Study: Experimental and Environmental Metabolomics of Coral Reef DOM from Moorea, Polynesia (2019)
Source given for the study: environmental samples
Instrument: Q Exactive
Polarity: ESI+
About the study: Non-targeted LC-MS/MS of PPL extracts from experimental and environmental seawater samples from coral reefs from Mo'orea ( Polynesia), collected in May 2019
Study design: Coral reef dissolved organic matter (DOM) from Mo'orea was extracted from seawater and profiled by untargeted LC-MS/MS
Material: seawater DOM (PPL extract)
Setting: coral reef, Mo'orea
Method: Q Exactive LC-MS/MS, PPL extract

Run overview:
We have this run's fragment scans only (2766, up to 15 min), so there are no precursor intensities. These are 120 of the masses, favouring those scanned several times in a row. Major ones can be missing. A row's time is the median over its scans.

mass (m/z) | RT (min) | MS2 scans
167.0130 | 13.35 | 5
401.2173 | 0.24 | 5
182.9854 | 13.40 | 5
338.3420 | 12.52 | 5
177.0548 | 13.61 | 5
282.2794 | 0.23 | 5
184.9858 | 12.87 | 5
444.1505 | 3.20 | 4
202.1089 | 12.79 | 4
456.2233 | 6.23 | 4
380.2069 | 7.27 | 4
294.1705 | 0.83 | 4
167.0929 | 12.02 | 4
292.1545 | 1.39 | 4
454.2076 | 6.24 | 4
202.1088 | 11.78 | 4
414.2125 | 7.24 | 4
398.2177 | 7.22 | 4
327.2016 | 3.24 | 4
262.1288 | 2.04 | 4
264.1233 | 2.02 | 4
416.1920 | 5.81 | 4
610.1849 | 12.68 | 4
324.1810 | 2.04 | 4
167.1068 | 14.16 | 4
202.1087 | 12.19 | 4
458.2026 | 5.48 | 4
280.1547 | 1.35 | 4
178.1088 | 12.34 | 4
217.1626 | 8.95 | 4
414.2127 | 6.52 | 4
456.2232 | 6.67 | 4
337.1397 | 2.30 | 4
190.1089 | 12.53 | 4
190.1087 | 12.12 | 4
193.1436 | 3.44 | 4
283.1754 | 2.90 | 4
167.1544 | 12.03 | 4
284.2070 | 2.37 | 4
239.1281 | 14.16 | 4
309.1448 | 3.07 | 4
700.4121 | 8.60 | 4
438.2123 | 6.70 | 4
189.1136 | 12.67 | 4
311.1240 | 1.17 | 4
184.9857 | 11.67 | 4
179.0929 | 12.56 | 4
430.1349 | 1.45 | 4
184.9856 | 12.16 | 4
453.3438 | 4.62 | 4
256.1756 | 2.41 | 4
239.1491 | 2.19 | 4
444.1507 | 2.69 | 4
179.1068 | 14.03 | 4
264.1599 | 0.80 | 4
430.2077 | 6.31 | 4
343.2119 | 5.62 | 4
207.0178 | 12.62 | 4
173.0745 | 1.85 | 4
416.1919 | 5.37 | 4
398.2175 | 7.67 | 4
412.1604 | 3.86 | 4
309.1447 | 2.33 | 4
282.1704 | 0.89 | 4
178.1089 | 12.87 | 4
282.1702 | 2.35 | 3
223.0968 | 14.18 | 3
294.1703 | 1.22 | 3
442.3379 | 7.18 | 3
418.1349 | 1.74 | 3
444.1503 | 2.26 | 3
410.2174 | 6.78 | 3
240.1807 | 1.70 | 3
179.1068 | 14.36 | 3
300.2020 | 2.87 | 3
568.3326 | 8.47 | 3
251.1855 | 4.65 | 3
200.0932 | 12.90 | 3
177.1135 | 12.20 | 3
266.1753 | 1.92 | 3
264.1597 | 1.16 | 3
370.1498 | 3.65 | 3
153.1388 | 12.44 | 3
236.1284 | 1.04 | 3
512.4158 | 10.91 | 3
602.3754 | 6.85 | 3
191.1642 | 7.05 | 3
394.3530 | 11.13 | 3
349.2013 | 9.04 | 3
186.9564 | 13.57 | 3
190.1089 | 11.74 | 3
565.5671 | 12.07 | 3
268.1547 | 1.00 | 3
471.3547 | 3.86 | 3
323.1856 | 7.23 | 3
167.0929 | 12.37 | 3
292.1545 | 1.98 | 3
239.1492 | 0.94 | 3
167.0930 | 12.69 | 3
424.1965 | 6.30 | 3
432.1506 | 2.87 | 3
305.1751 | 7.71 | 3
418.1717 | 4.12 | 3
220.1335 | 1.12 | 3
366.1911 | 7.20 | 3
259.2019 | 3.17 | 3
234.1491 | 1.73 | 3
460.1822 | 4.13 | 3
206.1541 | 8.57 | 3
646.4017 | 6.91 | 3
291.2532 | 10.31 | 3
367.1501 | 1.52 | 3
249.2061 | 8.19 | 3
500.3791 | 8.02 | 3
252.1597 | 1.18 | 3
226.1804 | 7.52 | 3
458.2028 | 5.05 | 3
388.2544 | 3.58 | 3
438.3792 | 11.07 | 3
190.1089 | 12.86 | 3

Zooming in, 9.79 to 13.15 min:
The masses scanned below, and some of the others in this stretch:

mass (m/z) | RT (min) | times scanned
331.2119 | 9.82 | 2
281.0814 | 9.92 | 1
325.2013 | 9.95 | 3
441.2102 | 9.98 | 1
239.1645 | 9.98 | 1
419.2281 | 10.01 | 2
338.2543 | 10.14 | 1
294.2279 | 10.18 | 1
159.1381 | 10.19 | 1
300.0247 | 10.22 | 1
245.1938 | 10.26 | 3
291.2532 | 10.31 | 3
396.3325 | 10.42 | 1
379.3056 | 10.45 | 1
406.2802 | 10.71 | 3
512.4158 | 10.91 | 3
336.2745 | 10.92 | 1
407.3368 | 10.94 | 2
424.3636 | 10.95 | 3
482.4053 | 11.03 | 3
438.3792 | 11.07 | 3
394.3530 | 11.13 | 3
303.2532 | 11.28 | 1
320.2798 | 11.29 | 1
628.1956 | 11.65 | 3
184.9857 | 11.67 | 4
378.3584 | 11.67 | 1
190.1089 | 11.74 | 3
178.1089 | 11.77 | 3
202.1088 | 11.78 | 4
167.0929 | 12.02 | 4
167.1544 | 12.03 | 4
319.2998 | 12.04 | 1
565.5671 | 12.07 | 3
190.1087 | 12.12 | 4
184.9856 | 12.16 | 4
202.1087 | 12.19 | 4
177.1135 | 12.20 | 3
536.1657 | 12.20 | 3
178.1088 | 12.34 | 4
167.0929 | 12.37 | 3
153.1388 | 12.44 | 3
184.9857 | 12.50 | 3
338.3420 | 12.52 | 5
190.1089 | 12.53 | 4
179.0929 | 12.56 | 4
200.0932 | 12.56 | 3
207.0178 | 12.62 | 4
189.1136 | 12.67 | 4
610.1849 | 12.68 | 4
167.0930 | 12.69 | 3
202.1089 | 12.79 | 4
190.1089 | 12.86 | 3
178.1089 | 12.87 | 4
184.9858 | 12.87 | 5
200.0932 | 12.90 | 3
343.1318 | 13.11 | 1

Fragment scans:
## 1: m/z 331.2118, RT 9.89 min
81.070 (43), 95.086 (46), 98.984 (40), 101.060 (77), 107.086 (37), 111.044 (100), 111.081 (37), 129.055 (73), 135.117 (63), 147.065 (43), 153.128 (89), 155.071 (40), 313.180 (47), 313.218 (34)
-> Likely formula C17H30O6 ([M+H]+, ion C17H31O6+). (p = 0.96). Class: Fatty Acyls.
Peak assignments: 81.070 C6H9+; 95.086 C7H11+; 101.060 C5H9O2+; 107.086 C8H11+; 111.044 C6H7O2+; 111.081 C7H11O+; 129.055 C6H9O3+; 135.117 C10H15+; 147.065 C6H11O4+; 153.128 C10H17O+; 155.071 C8H11O3+

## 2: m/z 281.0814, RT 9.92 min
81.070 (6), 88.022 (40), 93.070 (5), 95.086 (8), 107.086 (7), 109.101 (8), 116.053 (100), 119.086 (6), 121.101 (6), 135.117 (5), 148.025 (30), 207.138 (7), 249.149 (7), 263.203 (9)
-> Likely formula C10H20N2OS3 ([M+H]+, ion C10H21N2OS3+). (p = 0.94).
Peak assignments: 81.070 C6H9+; 88.022 C3H6NS+; 93.070 C7H9+; 95.086 C7H11+; 107.086 C8H11+; 109.101 C8H13+; 116.053 C5H10NS+; 119.086 C9H11+; 121.101 C9H13+; 135.117 C10H15+; 148.025 C5H10NS2+
Ranked candidates for C10H20N2OS3 [M+H]+: S-(diethylcarbamothioylsulfanyl) N,N-diethylcarbamothioate, CCN(CC)C(=O)SSC(=S)N(CC)CC: 27%; not listed: 73%

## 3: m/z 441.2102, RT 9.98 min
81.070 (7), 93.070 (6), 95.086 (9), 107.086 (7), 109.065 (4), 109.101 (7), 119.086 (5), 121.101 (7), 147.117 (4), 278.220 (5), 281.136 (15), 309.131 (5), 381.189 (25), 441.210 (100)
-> Likely formula C20H34O9 ([M+Na]+, ion C20H34NaO9+). (p = 0.92).
Peak assignments: 81.070 C6H9+; 93.070 C7H9+; 95.086 C7H11+; 107.086 C8H11+; 109.065 C7H9O+; 109.101 C8H13+; 119.086 C9H11+; 121.101 C9H13+; 147.117 C11H15+; 281.136 C13H22NaO5+; 309.131 C14H22NaO6+; 381.189 C18H30NaO7+; 441.210 C20H34NaO9+ precursor

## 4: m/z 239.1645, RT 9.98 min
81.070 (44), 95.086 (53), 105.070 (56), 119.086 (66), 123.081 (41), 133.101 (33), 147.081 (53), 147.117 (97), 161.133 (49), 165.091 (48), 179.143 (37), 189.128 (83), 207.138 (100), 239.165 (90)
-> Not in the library, but it fragments like Methyl jasmonate (CCC=CCC1C(=O)CCC1CC(=O)OC) offset by +14.0157 = +CH2. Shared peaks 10, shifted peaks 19. So [M+H]+ of C14H22O3. Treat the relationship as a lead only.
Peak assignments: 81.070 C6H9+; 95.086 C7H11+; 105.070 C8H9+; 119.086 C9H11+; 123.081 C8H11O+; 133.101 C10H13+; 147.117 C11H15+; 161.133 C12H17+; 165.091 C10H13O2+; 179.143 C12H19O+; 189.128 C13H17O+; 207.138 C13H19O2+; 239.165 C14H23O3+ precursor

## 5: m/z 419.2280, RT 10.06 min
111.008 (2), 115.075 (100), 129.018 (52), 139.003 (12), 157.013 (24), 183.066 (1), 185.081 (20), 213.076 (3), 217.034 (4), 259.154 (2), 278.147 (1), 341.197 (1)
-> Appears at about the same time as scan 3, and together they fit one molecule, C20H34O9, as [M+Na]+ there and [M+H]+ here. Tentatively CCCCOC(=O)COC(=O)CC(O)(CC(=O)OCCCC)C(=O)OCCCC or a related isomer (C20H34O9, [M+H]+). (p = 0.51). Class: Carboxylic acids and derivatives.
Peak assignments: 115.075 C6H11O2+; 129.018 C5H5O4+; 157.013 C6H5O5+; 185.081 C9H13O4+; 217.034 C8H9O7+

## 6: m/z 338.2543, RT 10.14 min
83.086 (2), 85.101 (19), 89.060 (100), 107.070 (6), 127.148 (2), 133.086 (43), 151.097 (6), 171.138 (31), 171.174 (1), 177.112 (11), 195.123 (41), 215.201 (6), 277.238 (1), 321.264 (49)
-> Likely formula C16H32O6 ([M+NH4]+, ion C16H36NO6+). (p = 0.92).
Peak assignments: 85.101 C6H13+; 89.060 C4H9O2+; 107.070 C4H11O3+; 133.086 C6H13O3+; 151.097 C6H15O4+; 171.138 C10H19O2+; 177.112 C8H17O4+; 195.123 C8H19O5+; 215.201 C13H27O2+

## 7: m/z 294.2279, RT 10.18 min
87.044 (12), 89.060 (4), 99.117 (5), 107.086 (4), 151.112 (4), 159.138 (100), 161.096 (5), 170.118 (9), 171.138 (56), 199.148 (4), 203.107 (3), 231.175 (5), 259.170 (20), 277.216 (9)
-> Likely formula C14H28O5 ([M+NH4]+, ion C14H32NO5+). (p = 0.90).
Peak assignments: 87.044 C4H7O2+; 99.117 C7H15+; 107.086 C8H11+; 159.138 C9H19O2+; 161.096 C11H13O+

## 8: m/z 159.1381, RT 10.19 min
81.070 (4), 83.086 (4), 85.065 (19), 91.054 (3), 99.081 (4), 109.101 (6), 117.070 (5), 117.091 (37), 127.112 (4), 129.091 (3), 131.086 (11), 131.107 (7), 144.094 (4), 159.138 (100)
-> Composition C9H19O2+; not identified further. (p = 1.00).
Peak assignments: 81.070 C6H9+; 83.086 C6H11+; 85.065 C5H9O+; 99.081 C6H11O+; 109.101 C8H13+; 117.091 C6H13O2+; 127.112 C8H15O+; 129.091 C7H13O2+; 131.107 C7H15O2+; 159.138 C9H19O2+ precursor

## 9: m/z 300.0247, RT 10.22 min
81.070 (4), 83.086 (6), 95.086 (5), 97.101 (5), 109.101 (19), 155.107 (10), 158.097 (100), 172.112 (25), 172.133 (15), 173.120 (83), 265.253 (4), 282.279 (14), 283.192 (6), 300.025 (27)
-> Low-mass fragments fit 95.086 C7H11+, 83.086 C6H11+.

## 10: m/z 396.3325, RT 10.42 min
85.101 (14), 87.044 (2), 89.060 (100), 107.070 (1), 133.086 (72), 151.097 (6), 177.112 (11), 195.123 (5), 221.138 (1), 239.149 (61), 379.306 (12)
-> Tentatively 2-[2-[2-[2-(2-decoxyethoxy)ethoxy]ethoxy]ethoxy]ethanol, CCCCCCCCCCOCCOCCOCCOCCOCCO or a related isomer (C20H42O6, [M+NH4]+). (p = 0.57). Class: Organooxygen compounds.
Peak assignments: 85.101 C6H13+; 89.060 C4H9O2+; 133.086 C6H13O3+; 151.097 C6H15O4+; 177.112 C8H17O4+; 195.123 C8H19O5+; 239.149 C10H23O6+; 379.306 C20H43O6+

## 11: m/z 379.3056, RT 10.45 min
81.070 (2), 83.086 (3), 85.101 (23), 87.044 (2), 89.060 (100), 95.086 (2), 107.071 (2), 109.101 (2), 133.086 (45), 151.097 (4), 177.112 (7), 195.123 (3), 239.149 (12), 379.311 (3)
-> Appears at about the same time as scan 10, and together they fit one molecule, C20H42O6, as [M+NH4]+ there and [M+H]+ here. The ion is then C20H43O6+.
Peak assignments: 85.101 C6H13+; 89.060 C4H9O2+; 133.086 C6H13O3+; 177.112 C8H17O4+; 239.149 C10H23O6+

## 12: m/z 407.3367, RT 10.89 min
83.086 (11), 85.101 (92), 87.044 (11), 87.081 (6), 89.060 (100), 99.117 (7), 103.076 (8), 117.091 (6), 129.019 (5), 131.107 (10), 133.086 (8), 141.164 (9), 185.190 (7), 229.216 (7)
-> Likely formula C22H46O6 ([M+H]+, ion C22H47O6+). (p = 0.99). Class: Organooxygen compounds.
Peak assignments: 83.086 C6H11+; 85.101 C6H13+; 87.044 C4H7O2+; 87.081 C5H11O+; 99.117 C7H15+; 103.076 C5H11O2+; 117.091 C6H13O2+; 131.107 C7H15O2+; 141.164 C10H21+; 185.190 C12H25O+; 229.216 C14H29O2+

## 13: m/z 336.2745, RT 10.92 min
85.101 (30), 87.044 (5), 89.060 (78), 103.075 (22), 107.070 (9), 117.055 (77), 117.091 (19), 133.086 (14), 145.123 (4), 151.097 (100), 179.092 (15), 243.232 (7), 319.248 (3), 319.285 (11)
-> Likely formula C17H34O5 ([M+NH4]+, ion C17H38NO5+). (p = 0.95).
Peak assignments: 85.101 C6H13+; 87.044 C4H7O2+; 103.075 C5H11O2+; 107.070 C4H11O3+; 117.055 C5H9O3+; 117.091 C6H13O2+; 151.097 C6H15O4+; 179.092 C7H15O5+; 243.232 C15H31O2+
Ranked candidates for C17H34O5 [M+NH4]+: methyl 2-[2-(2-decoxyethoxy)ethoxy]acetate, CCCCCCCCCCOCCOCCOCC(=O)OC: 22%; not listed: 78%

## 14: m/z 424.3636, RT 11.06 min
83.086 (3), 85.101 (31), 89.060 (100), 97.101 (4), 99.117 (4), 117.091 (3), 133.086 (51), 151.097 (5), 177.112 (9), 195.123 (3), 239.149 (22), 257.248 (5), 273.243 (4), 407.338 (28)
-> Comes out with scan 12, and together they fit one molecule, C22H46O6, as [M+H]+ there and [M+NH4]+ here. [M+NH4]+ of C22H46O6; probably Laureth-5, CCCCCCCCCCCCOCCOCCOCCOCCOCCO or a near isomer. (p = 0.81). Class: Organooxygen compounds.
Peak assignments: 85.101 C6H13+; 97.101 C7H13+; 151.097 C6H15O4+; 239.149 C10H23O6+; 407.338 C22H47O6+

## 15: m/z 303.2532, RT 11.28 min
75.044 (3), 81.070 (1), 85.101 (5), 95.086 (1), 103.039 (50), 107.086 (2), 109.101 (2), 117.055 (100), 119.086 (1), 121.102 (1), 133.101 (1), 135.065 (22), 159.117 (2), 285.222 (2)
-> Likely formula C17H34O4 ([M+H]+, ion C17H35O4+). (p = 0.98).
Peak assignments: 85.101 C6H13+; 103.039 C4H7O3+; 117.055 C5H9O3+; 135.065 C5H11O4+

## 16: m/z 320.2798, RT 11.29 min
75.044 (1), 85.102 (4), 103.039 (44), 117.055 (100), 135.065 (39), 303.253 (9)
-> Appears at about the same time as scan 15, and the two masses fit one molecule, C17H34O4, as [M+H]+ there and [M+NH4]+ here. Tentatively methyl 2-(2-dodecoxyethoxy)acetate, CCCCCCCCCCCCOCCOCC(=O)OC or a related isomer (C17H34O4, [M+NH4]+). (p = 0.50).
Peak assignments: 85.102 C6H13+; 103.039 C4H7O3+; 117.055 C5H9O3+; 135.065 C5H11O4+; 303.253 C17H35O4+
Ranked candidates for C17H34O4 [M+NH4]+: methyl 2-(2-dodecoxyethoxy)acetate, CCCCCCCCCCCCOCCOCC(=O)OC: 42%; not listed: 58%

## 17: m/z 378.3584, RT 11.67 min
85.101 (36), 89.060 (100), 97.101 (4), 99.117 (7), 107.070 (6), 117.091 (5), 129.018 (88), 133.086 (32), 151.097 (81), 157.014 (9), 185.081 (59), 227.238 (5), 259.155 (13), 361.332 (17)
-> Likely formula C21H44O4 ([M+NH4]+, ion C21H48NO4+). (p = 0.95). Class: Organooxygen compounds.
Peak assignments: 85.101 C6H13+; 97.101 C7H13+; 99.117 C7H15+; 107.070 C4H11O3+; 117.091 C6H13O2+; 151.097 C6H15O4+; 361.332 C21H45O4+
Ranked candidates for C21H44O4 [M+NH4]+: 2-[2-(2-pentadecoxyethoxy)ethoxy]ethanol, CCCCCCCCCCCCCCCOCCOCCOCCO: 46%; not listed: 54%

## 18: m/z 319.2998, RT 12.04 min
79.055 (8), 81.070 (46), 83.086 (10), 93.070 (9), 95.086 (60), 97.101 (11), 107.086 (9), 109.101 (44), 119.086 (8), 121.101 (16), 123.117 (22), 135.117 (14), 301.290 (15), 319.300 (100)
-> Composition C22H39O+; not identified further. (p = 1.00). Class: Fatty Acyls.
Peak assignments: 79.055 C6H7+; 81.070 C6H9+; 83.086 C6H11+; 93.070 C7H9+; 95.086 C7H11+; 97.101 C7H13+; 107.086 C8H11+; 109.101 C8H13+; 119.086 C9H11+; 121.101 C9H13+; 123.117 C9H15+; 135.117 C10H15+; 301.290 C22H37+; 319.300 C22H39O+ precursor

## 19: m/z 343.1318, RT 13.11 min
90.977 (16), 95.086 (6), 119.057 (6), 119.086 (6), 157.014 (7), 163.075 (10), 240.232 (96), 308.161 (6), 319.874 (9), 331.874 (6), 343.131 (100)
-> Low-mass fragments fit 157.014 C6H5O5+, 119.086 C9H11+, 95.086 C7H11+.

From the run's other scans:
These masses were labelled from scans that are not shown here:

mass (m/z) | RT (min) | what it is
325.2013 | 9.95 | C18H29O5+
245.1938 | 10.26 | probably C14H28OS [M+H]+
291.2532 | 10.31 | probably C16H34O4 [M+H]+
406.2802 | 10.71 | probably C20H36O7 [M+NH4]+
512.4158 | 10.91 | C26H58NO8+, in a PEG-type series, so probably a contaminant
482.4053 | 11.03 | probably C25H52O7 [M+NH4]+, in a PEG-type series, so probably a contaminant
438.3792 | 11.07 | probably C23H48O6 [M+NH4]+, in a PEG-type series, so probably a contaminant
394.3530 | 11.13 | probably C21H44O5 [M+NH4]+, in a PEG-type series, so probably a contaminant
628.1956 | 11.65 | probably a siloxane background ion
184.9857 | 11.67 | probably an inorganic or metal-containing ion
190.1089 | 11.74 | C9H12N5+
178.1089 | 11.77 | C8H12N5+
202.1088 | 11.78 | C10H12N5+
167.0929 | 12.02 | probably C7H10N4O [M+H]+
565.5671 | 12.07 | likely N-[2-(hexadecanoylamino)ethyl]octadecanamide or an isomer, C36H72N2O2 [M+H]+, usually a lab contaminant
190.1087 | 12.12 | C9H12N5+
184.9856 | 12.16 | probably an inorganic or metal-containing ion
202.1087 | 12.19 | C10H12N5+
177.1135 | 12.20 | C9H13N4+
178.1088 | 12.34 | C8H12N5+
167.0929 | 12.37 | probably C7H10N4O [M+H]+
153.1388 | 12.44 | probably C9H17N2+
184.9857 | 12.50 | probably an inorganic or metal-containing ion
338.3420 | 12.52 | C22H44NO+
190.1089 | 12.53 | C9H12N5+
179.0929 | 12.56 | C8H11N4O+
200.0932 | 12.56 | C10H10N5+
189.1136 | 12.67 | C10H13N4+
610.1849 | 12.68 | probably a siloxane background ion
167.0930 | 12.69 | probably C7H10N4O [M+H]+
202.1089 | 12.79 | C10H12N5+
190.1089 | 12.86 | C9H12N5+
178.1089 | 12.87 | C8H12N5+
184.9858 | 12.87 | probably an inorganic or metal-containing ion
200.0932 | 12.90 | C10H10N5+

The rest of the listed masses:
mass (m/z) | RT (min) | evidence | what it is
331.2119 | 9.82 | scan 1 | probably C17H30O6 [M+H]+
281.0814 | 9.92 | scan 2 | probably C10H20N2OS3 [M+H]+
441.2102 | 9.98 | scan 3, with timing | probably [M+Na]+ of the molecule that gives 419.2281 (C20H34O9), usually a lab contaminant
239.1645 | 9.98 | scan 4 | probably C14H22O3 [M+H]+
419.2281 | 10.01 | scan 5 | tentatively CCCCOC(=O)COC(=O)CC(O)(CC(=O)OCCCC)C(=O)OCCCC or an isomer, C20H34O9 [M+H]+, usually a lab contaminant
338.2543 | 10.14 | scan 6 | probably C16H32O6 [M+NH4]+
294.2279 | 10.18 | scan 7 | probably C14H28O5 [M+NH4]+
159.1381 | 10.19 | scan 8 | C9H19O2+
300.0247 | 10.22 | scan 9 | unknown
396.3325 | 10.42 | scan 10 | tentatively 2-[2-[2-[2-(2-decoxyethoxy)ethoxy]ethoxy]ethoxy]ethanol or an isomer, C20H42O6 [M+NH4]+, usually a lab contaminant
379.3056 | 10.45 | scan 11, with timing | probably [M+H]+ of the molecule that gives 396.3325 (C20H42O6), usually a lab contaminant
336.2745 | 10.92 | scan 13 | probably C17H34O5 [M+NH4]+
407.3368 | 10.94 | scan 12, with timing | probably [M+H]+ of the molecule that gives 424.3636 (likely Laureth-5 or an isomer), usually a lab contaminant
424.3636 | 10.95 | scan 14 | likely Laureth-5 or an isomer, C22H46O6 [M+NH4]+, usually a lab contaminant
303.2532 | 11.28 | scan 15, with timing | probably [M+H]+ of the molecule that gives 320.2798 (tentatively methyl 2-(2-dodecoxyethoxy)acetate or an isomer), usually a lab contaminant
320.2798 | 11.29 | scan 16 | tentatively methyl 2-(2-dodecoxyethoxy)acetate or an isomer, C17H34O4 [M+NH4]+, usually a lab contaminant
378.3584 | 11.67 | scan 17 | probably C21H44O4 [M+NH4]+
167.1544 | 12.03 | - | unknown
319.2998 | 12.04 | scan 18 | C22H39O+
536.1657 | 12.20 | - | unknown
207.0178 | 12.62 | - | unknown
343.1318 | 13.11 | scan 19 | unknown

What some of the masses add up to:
- At 10.01 min, 2 masses probably come from one molecule, tentatively CCCCOC(=O)COC(=O)CC(O)(CC(=O)OCCCC)C(=O)OCCCC or an isomer (C20H34O9), usually a lab contaminant: 419.2281 [M+H]+ and 441.2102 [M+Na]+.
- At 10.42 min, 2 masses probably come from one molecule, tentatively 2-[2-[2-[2-(2-decoxyethoxy)ethoxy]ethoxy]ethoxy]ethanol or an isomer (C20H42O6), usually a lab contaminant: 396.3325 [M+NH4]+ and 379.3056 [M+H]+.
- At 10.95 min, 2 masses probably come from one molecule, likely Laureth-5 or an isomer (C22H46O6), usually a lab contaminant: 424.3636 [M+NH4]+ and 407.3368 [M+H]+.
- At 11.29 min, 2 masses probably come from one molecule, tentatively methyl 2-(2-dodecoxyethoxy)acetate or an isomer (C17H34O4), usually a lab contaminant: 320.2798 [M+NH4]+ and 303.2532 [M+H]+.